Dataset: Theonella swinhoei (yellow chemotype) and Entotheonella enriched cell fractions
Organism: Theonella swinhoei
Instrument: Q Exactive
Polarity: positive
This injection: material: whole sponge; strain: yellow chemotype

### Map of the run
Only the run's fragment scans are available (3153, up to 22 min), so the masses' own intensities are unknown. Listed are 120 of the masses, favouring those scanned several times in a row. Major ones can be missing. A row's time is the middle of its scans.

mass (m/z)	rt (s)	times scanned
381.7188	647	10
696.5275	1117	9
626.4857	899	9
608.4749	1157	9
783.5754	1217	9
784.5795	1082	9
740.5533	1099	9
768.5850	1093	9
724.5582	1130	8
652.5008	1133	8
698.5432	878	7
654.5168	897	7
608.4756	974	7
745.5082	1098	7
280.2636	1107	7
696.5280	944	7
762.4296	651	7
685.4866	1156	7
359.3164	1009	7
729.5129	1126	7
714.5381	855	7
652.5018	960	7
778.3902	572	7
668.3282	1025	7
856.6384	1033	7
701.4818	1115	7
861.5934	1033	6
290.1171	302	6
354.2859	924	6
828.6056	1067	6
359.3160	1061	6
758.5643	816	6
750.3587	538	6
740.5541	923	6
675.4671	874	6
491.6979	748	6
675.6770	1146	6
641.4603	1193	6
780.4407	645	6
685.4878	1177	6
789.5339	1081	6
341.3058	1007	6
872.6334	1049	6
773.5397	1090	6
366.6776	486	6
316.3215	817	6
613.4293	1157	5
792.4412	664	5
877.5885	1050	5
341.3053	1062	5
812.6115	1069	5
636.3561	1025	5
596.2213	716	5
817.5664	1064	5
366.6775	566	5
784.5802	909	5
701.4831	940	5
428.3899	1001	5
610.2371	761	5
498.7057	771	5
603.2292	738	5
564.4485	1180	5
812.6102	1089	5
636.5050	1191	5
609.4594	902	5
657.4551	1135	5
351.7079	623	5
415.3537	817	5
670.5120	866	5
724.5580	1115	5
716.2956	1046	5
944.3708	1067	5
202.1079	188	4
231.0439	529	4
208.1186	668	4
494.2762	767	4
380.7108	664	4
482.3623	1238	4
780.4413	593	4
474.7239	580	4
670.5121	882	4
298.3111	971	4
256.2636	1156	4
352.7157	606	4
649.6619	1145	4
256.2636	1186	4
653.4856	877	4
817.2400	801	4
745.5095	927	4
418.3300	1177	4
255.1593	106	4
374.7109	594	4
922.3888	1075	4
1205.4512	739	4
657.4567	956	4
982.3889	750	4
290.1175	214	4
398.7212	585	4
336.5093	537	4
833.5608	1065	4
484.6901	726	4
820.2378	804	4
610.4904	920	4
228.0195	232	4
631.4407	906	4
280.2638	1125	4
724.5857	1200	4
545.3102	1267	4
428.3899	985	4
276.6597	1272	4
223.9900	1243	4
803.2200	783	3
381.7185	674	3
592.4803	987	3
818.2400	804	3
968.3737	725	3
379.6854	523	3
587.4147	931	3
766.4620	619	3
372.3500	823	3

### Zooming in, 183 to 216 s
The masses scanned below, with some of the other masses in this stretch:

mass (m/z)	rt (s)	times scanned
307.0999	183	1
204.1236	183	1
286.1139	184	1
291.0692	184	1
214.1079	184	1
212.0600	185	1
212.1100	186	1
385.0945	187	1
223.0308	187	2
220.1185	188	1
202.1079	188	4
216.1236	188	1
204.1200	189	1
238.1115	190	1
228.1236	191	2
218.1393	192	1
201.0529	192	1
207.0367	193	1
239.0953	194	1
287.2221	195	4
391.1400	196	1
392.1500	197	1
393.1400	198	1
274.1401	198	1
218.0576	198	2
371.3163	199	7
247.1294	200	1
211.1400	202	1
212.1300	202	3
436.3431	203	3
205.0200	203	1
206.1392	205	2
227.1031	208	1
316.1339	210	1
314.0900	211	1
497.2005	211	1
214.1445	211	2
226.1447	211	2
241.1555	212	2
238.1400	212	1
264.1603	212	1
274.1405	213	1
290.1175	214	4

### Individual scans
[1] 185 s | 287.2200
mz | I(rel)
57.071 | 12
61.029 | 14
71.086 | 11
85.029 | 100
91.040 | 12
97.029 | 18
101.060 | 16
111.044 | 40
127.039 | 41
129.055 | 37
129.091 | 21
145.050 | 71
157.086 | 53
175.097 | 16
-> Small ions: 129.091 C7H13O2+, 85.029 C4H5O2+, 71.086 C5H11+, 61.029 C2H5O2+, 57.071 C4H9+.

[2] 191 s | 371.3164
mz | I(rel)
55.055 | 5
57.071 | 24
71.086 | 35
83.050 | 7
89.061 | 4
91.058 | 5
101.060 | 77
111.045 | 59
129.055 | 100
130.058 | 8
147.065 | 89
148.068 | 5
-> Di(2-ethylhexyl) adipate, C22H42O4, [M+H]+, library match (level 2). SMILES CCCCC(CC)COC(=O)CCCCC(=O)OCC(CC)CCCC.
Annotated peaks: 147.065 C6H11O4+; 129.055 C6H9O3+; 111.045 C6H7O2+; 101.060 C5H9O2+; 83.050 C5H7O+; 71.086 C5H11+; 57.071 C4H9+ (piece *CCCC); 55.055 C4H7+

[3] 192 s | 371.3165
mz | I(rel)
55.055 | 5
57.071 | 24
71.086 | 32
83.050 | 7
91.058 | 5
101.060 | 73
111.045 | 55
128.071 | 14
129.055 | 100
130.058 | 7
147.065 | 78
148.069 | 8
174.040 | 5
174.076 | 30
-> [M+H]+ of C22H42O4, probably Di(2-ethylhexyl) adipate, CCCCC(CC)COC(=O)CCCCC(=O)OCC(CC)CCCC.
Annotated peaks: 147.065 C6H11O4+; 129.055 C6H9O3+; 111.045 C6H7O2+; 101.060 C5H9O2+; 83.050 C5H7O+; 71.086 C5H11+; 57.071 C4H9+ (piece *CCCC); 55.055 C4H7+
Possible structures for C22H42O4 [M+H]+ (probability): Di(2-ethylhexyl) adipate, CCCCC(CC)COC(=O)CCCCC(=O)OCC(CC)CCCC: 0.88; not listed: 0.12

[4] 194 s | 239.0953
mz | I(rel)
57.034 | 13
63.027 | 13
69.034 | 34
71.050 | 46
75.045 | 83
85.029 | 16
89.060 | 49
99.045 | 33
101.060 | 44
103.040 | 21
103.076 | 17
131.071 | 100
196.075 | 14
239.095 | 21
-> [M+H]+ of C9H18O5S; best candidate, uncertain: IPTG, CC(C)SC1OC(CO)C(O)C(O)C1O.
Annotated peaks: 239.095 C9H19O5S+ (precursor); 131.071 C6H11O3+; 103.076 C5H11O2+; 103.040 C4H7O3+; 101.060 C5H9O2+; 99.045 C5H7O2+; 89.060 C4H9O2+; 85.029 C4H5O2+; 75.045 C3H7O2+; 71.050 C4H7O+; 69.034 C4H5O+; 63.027 C2H7S+; 57.034 C3H5O+
Possible structures for C9H18O5S [M+H]+ (probability): IPTG, CC(C)SC1OC(CO)C(O)C(O)C1O: 0.58; not listed: 0.42

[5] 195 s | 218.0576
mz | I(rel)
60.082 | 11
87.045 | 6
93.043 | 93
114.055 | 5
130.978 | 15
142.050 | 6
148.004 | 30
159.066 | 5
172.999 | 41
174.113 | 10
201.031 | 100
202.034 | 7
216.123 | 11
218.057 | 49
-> Mass differences fit NH3 to 201.031, C2H7N to 172.999. Small ions: 142.050 C6H8NO3+, 114.055 C5H8NO2+, 87.045 C4H7O2+.

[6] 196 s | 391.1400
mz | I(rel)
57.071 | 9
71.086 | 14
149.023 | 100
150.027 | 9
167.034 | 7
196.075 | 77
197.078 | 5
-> Ion formula probably C20H23O8+. This spectrum alone may not be enough to confirm it.
Annotated peaks: 167.034 C8H7O4+; 149.023 C8H5O3+; 71.086 C5H11+; 57.071 C4H9+

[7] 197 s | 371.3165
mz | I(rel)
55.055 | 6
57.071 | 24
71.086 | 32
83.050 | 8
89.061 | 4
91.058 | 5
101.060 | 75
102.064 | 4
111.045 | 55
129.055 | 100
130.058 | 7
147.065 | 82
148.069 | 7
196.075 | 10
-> [M+H]+, C22H42O4, CCCCC(CC)COC(=O)CCCCC(=O)OCC(CC)CCCC, Di(2-ethylhexyl) adipate [level 2] Isomers are not excluded.
Annotated peaks: 147.065 C6H11O4+; 129.055 C6H9O3+; 111.045 C6H7O2+; 101.060 C5H9O2+; 83.050 C5H7O+; 71.086 C5H11+; 57.071 C4H9+ (piece *CCCC); 55.055 C4H7+

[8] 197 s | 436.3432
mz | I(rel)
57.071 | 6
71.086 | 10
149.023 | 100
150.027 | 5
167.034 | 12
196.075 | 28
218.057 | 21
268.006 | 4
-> Likely Diisononyl phthalate, CC(C)CCCCCCOC(=O)c1ccccc1C(=O)OCCCCCCC(C)C or a close isomer (C26H42O4, [M+NH4]+). Likely class: Benzene and substituted derivatives. A better scan would help confirm this.
Annotated peaks: 167.034 C8H7O4+; 149.023 C8H5O3+; 71.086 C5H11+; 57.071 C4H9+

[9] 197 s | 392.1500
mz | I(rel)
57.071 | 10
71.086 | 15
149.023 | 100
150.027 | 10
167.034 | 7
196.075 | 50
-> Ion formula probably C23H22NO5+.
Annotated peaks: 167.034 C8H7O4+; 149.023 C8H5O3+; 71.086 C5H11+; 57.071 C4H9+

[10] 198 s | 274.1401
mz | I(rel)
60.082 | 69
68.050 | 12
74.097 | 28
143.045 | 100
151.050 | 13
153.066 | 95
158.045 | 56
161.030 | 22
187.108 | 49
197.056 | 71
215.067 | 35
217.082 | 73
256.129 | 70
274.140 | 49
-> Ion formula probably C11H20N3O5+.
Annotated peaks: 274.140 C11H20N3O5+ (precursor); 256.129 C11H18N3O4+ (H2O lost); 217.082 C8H13N2O5+ (C3H7N lost); 215.067 C8H11N2O5+ (C3H9N lost); 197.056 C8H9N2O4+; 187.108 C8H15N2O3+ (C3H5NO2 lost); 158.045 C6H8NO4+; 153.066 C7H9N2O2+; 143.045 C5H7N2O3+; 74.097 C4H12N+; 68.050 C4H6N+; 60.082 C3H10N+

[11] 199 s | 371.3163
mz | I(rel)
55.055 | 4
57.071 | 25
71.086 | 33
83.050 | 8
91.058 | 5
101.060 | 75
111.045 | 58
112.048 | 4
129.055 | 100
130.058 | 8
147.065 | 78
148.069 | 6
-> Level 2: Di(2-ethylhexyl) adipate | C22H42O4 | [M+H]+ | CCCCC(CC)COC(=O)CCCCC(=O)OCC(CC)CCCC.
Annotated peaks: 147.065 C6H11O4+; 129.055 C6H9O3+; 111.045 C6H7O2+; 101.060 C5H9O2+; 83.050 C5H7O+; 71.086 C5H11+; 57.071 C4H9+ (piece *CCCC); 55.055 C4H7+

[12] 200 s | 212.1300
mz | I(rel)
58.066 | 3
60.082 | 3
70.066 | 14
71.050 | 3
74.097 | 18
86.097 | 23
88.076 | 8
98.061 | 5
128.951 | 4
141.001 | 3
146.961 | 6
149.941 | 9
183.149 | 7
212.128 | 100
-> Small ions: 98.061 C5H8NO+, 88.076 C4H10NO+, 86.097 C5H12N+, 74.097 C4H12N+, 71.050 C4H7O+, 70.066 C4H8N+, 58.066 C3H8N+.

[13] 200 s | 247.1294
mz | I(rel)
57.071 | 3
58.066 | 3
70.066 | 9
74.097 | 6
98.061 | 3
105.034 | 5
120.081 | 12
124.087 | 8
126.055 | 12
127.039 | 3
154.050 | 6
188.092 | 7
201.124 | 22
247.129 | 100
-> Ion formula probably C10H19N2O5+.
Annotated peaks: 247.129 C10H19N2O5+ (precursor); 201.124 C9H17N2O3+ (CH2O2 lost); 188.092 C8H14NO4+ (C2H5NO lost); 154.050 C7H8NO3+; 127.039 C6H7O3+; 126.055 C6H8NO2+; 120.081 C8H10N+; 105.034 C7H5O+; 98.061 C5H8NO+; 74.097 C4H12N+; 70.066 C4H8N+; 58.066 C3H8N+; 57.071 C4H9+

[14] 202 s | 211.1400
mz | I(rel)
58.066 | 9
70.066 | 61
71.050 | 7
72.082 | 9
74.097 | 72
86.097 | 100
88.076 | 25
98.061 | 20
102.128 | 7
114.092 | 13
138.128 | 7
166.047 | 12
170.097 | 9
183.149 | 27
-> Small ions: 138.128 C9H16N+, 102.128 C6H16N+. Formula candidates: C6H19N4O4+ 0.15.

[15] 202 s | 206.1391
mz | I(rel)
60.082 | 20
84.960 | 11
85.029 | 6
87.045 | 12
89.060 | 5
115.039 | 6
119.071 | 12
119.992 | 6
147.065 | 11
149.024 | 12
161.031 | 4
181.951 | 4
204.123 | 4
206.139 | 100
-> The ion is C9H20NO4+.
Annotated peaks: 206.139 C9H20NO4+ (precursor); 147.065 C6H11O4+ (C3H9N lost); 119.071 C5H11O3+ (C4H9NO lost); 89.060 C4H9O2+; 87.045 C4H7O2+; 85.029 C4H5O2+; 60.082 C3H10N+

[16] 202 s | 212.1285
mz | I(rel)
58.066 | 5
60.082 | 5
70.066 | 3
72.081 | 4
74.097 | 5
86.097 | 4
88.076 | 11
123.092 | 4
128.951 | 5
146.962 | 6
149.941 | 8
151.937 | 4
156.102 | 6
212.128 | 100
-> Ion formula probably C11H18NO3+.
Annotated peaks: 212.128 C11H18NO3+ (precursor); 156.102 C8H14NO2+ (C3H4O lost); 88.076 C4H10NO+; 86.097 C5H12N+; 74.097 C4H12N+; 72.081 C4H10N+; 70.066 C4H8N+; 60.082 C3H10N+; 58.066 C3H8N+

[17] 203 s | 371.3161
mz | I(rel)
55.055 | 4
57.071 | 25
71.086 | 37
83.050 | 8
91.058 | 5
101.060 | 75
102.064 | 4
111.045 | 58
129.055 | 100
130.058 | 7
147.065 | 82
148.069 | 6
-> C22H42O4, seen as [M+H]+. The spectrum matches Di(2-ethylhexyl) adipate, CCCCC(CC)COC(=O)CCCCC(=O)OCC(CC)CCCC (MSI level 2).
Annotated peaks: 147.065 C6H11O4+; 129.055 C6H9O3+; 111.045 C6H7O2+; 101.060 C5H9O2+; 83.050 C5H7O+; 71.086 C5H11+; 57.071 C4H9+ (piece *CCCC); 55.055 C4H7+

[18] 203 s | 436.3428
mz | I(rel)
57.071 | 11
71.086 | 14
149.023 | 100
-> Likely formula C26H42O4 ([M+NH4]+, ion C26H46NO4+). Likely class: Benzene and substituted derivatives.
Annotated peaks: 149.023 C8H5O3+; 71.086 C5H11+; 57.071 C4H9+
Possible structures for C26H42O4 [M+NH4]+ (probability): Dinonyl phthalate, CCCCCCCCCOC(=O)c1ccccc1C(=O)OCCCCCCCCC: 0.11; Octyl decyl phthalate, CCCCCCCCCCOC(=O)c1ccccc1C(=O)OCCCCCCCC: 0.05; 1-O-heptyl 2-O-undecyl benzene-1,2-dicarboxylate, CCCCCCCCCCCOC(=O)c1ccccc1C(=O)OCCCCCCC: 0.04; bis(2-ethylheptyl) benzene-1,2-dicarboxylate, CCCCCC(CC)COC(=O)c1ccccc1C(=O)OCC(CC)CCCCC: 0.03; not listed: 0.77

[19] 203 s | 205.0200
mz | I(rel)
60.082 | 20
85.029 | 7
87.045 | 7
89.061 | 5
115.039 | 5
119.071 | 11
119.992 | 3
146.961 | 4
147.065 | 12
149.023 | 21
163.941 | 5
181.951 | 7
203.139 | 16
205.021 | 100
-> Unassigned.

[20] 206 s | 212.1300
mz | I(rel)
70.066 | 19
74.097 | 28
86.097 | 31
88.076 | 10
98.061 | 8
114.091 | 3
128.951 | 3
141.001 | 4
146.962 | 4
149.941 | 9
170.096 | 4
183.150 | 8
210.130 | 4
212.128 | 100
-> Small ions: 98.061 C5H8NO+, 88.076 C4H10NO+, 86.097 C5H12N+, 74.097 C4H12N+, 70.066 C4H8N+.

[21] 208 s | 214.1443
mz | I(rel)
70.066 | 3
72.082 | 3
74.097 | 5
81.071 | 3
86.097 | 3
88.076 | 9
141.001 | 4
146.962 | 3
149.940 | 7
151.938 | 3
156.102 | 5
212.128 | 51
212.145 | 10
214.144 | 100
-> The ion is C11H20NO3+.

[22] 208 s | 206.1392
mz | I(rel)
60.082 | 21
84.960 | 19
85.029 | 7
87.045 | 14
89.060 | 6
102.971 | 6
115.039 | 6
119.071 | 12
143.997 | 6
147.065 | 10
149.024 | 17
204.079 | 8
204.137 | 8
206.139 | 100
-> The ion is C9H20NO4+.

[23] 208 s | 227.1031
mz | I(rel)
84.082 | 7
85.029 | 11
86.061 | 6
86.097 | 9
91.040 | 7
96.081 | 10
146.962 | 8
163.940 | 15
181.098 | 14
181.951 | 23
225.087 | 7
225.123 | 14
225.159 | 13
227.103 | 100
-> Mass differences fit CH2O2 to 181.098. Small ions: 96.081 C6H10N+, 91.040 C3H7O3+, 86.097 C5H12N+, 86.061 C4H8NO+, 85.029 C4H5O2+, 84.082 C5H10N+.

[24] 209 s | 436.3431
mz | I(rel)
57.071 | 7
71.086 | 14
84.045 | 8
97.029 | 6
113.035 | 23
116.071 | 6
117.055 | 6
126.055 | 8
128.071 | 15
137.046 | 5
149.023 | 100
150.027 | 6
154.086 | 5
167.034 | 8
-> Ion formula probably C26H46NO4+.
Annotated peaks: 167.034 C8H7O4+; 154.086 C8H12NO2+; 149.023 C8H5O3+; 117.055 C5H9O3+; 97.029 C5H5O2+; 71.086 C5H11+; 57.071 C4H9+
Possible structures for C26H42O4 [M+NH4]+ (probability): Diisononyl phthalate, CC(C)CCCCCCOC(=O)c1ccccc1C(=O)OCCCCCCC(C)C: 0.35; Dinonyl phthalate, CCCCCCCCCOC(=O)c1ccccc1C(=O)OCCCCCCCCC: 0.07; Octyl decyl phthalate, CCCCCCCCCCOC(=O)c1ccccc1C(=O)OCCCCCCCC: 0.05; not listed: 0.53

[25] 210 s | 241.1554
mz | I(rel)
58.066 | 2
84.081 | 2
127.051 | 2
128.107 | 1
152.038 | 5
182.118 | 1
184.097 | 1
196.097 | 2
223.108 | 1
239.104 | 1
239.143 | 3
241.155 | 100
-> Ion formula probably C12H21N2O3+. This spectrum alone may not be enough to confirm it.
Annotated peaks: 241.155 C12H21N2O3+ (precursor); 196.097 C10H14NO3+ (C2H7N lost); 184.097 C9H14NO3+ (C3H7N lost); 182.118 C10H16NO2+ (C2H5NO lost); 128.107 C7H14NO+; 127.051 C5H7N2O2+; 84.081 C5H10N+; 58.066 C3H8N+

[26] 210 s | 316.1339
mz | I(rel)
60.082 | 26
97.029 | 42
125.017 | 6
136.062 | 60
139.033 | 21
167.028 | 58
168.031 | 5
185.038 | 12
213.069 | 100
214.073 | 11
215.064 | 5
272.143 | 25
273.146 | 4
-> Ion formula probably C13H22N3O4S+.
Annotated peaks: 272.143 C12H22N3O2S+ (CO2 lost); 215.064 C12H11N2S+; 213.069 C9H13N2O2S+; 185.038 C7H9N2O2S+; 167.028 C7H7N2OS+; 139.033 C6H7N2S+; 125.017 C5H5N2S+; 97.029 C5H5O2+; 60.082 C3H10N+

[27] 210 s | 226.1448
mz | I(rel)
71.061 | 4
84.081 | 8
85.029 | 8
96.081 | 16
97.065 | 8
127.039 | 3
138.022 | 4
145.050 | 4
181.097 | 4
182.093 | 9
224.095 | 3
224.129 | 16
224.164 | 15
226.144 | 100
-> Small ions: 127.039 C6H7O3+, 97.065 C6H9O+, 96.081 C6H10N+, 85.029 C4H5O2+, 84.081 C5H10N+.

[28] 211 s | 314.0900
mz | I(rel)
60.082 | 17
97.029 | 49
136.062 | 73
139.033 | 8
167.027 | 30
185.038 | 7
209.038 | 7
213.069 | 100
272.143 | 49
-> Small ions: 136.062 C5H6N5+, 97.029 C5H5O2+, 60.082 C3H10N+.

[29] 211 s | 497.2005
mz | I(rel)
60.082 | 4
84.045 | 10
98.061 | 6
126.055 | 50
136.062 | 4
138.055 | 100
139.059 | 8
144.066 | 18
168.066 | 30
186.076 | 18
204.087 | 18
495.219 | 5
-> [M+H]+, C19H32N2O13, CC(=O)NC1C(OC2C(CO)OC(O)C(NC(C)=O)C2OC(C)C(=O)O)OC(CO)C(O)C1O, (NAG)(NAM)-None [level 2] Isomers are not excluded.
Annotated peaks: 204.087 C8H14NO5+ HexNAc oxonium; 186.076 C8H12NO4+; 168.066 C8H10NO3+; 144.066 C6H10NO3+; 138.055 C7H8NO2+; 126.055 C6H8NO2+; 98.061 C5H8NO+; 84.045 C4H6NO+

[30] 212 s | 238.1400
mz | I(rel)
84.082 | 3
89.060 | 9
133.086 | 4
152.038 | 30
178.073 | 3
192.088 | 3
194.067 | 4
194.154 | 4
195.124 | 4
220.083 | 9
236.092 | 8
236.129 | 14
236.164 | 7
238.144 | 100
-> Small ions: 133.086 C6H13O3+, 89.060 C4H9O2+, 84.082 C5H10N+.

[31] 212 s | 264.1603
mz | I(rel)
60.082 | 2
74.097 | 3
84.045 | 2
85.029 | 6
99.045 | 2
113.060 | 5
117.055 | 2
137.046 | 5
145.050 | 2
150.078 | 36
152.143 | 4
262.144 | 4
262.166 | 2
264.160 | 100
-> Small ions: 152.143 C10H18N+, 117.055 C5H9O3+, 113.060 C6H9O2+, 99.045 C5H7O2+, 85.029 C4H5O2+, 74.097 C4H12N+, 60.082 C3H10N+.

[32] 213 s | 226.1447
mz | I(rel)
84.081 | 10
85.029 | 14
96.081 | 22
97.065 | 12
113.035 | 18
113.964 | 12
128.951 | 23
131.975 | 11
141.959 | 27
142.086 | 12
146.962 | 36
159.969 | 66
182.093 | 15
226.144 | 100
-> Small ions: 97.065 C6H9O+, 96.081 C6H10N+, 85.029 C4H5O2+, 84.081 C5H10N+.

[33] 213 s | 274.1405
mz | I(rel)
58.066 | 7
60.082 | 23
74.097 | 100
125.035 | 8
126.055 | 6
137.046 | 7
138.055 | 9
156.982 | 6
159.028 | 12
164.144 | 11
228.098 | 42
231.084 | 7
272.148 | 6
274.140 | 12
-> Mass differences fit C2H6O to 228.098. Formula candidates: C11H20N3O5+ 0.80. Top candidate: [M+H]+ of C11H19N3O5. If C11H20N3O5+: assigned ions: 228.098 C9H14N3O4+, 138.055 C7H8NO2+, 137.046 C4H9O5+, 126.055 C6H8NO2+, 125.035 C5H5N2O2+, 74.097 C4H12N+, 60.082 C3H10N+, 58.066 C3H8N+.

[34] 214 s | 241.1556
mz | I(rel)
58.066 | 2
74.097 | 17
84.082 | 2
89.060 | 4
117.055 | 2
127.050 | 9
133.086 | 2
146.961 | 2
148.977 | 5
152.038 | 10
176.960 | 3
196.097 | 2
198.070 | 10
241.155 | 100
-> Ion formula probably C12H21N2O3+.
Annotated peaks: 241.155 C12H21N2O3+ (precursor); 196.097 C10H14NO3+ (C2H7N lost); 127.050 C5H7N2O2+; 117.055 C5H9O3+; 84.082 C5H10N+; 74.097 C4H12N+; 58.066 C3H8N+

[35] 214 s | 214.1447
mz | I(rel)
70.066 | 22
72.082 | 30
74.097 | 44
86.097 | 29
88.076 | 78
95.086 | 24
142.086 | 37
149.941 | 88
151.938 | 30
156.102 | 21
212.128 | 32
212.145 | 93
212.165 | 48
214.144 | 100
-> The ion is C11H20NO3+.
Annotated peaks: 214.144 C11H20NO3+ (precursor); 156.102 C8H14NO2+ (C3H6O lost); 95.086 C7H11+

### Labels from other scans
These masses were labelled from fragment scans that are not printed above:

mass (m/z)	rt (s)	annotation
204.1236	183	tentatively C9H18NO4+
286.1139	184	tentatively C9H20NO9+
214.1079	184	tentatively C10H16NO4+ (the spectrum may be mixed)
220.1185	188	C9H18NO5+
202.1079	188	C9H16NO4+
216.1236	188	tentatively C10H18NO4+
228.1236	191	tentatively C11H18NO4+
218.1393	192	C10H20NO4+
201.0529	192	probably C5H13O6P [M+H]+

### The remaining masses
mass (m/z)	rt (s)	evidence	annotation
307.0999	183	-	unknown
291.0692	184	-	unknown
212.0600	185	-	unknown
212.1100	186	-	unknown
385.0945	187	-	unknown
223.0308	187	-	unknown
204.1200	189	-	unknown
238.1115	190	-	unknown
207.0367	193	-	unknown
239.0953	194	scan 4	tentatively IPTG, C9H18O5S [M+H]+, usually a lab contaminant
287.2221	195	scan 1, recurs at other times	unknown (perhaps background, or a peak's tail)
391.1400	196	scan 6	tentatively C20H23O8+
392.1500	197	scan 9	tentatively C23H22NO5+
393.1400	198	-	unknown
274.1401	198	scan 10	tentatively C11H20N3O5+
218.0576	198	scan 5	unknown
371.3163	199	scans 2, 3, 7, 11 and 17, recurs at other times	putatively Di(2-ethylhexyl) adipate, C22H42O4 [M+H]+, usually a lab contaminant (perhaps background, or a peak's tail)
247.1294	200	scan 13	tentatively C10H19N2O5+
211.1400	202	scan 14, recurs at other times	unknown (perhaps background, or a peak's tail)
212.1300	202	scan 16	tentatively C11H18NO3+
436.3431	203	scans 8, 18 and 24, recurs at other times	likely Diisononyl phthalate or an isomer, C26H42O4 [M+NH4]+, usually a lab contaminant (perhaps background, or a peak's tail)
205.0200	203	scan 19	unknown
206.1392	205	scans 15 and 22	C9H20NO4+
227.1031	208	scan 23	unknown
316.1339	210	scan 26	tentatively C13H22N3O4S+
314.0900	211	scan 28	unknown
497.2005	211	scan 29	putatively (NAG)(NAM)-None, C19H32N2O13 [M+H]+
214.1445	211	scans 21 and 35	probably C11H20NO3+
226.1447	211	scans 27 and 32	unknown
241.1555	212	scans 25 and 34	tentatively C12H21N2O3+
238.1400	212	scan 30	unknown
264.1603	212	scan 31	unknown
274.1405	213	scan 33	unknown
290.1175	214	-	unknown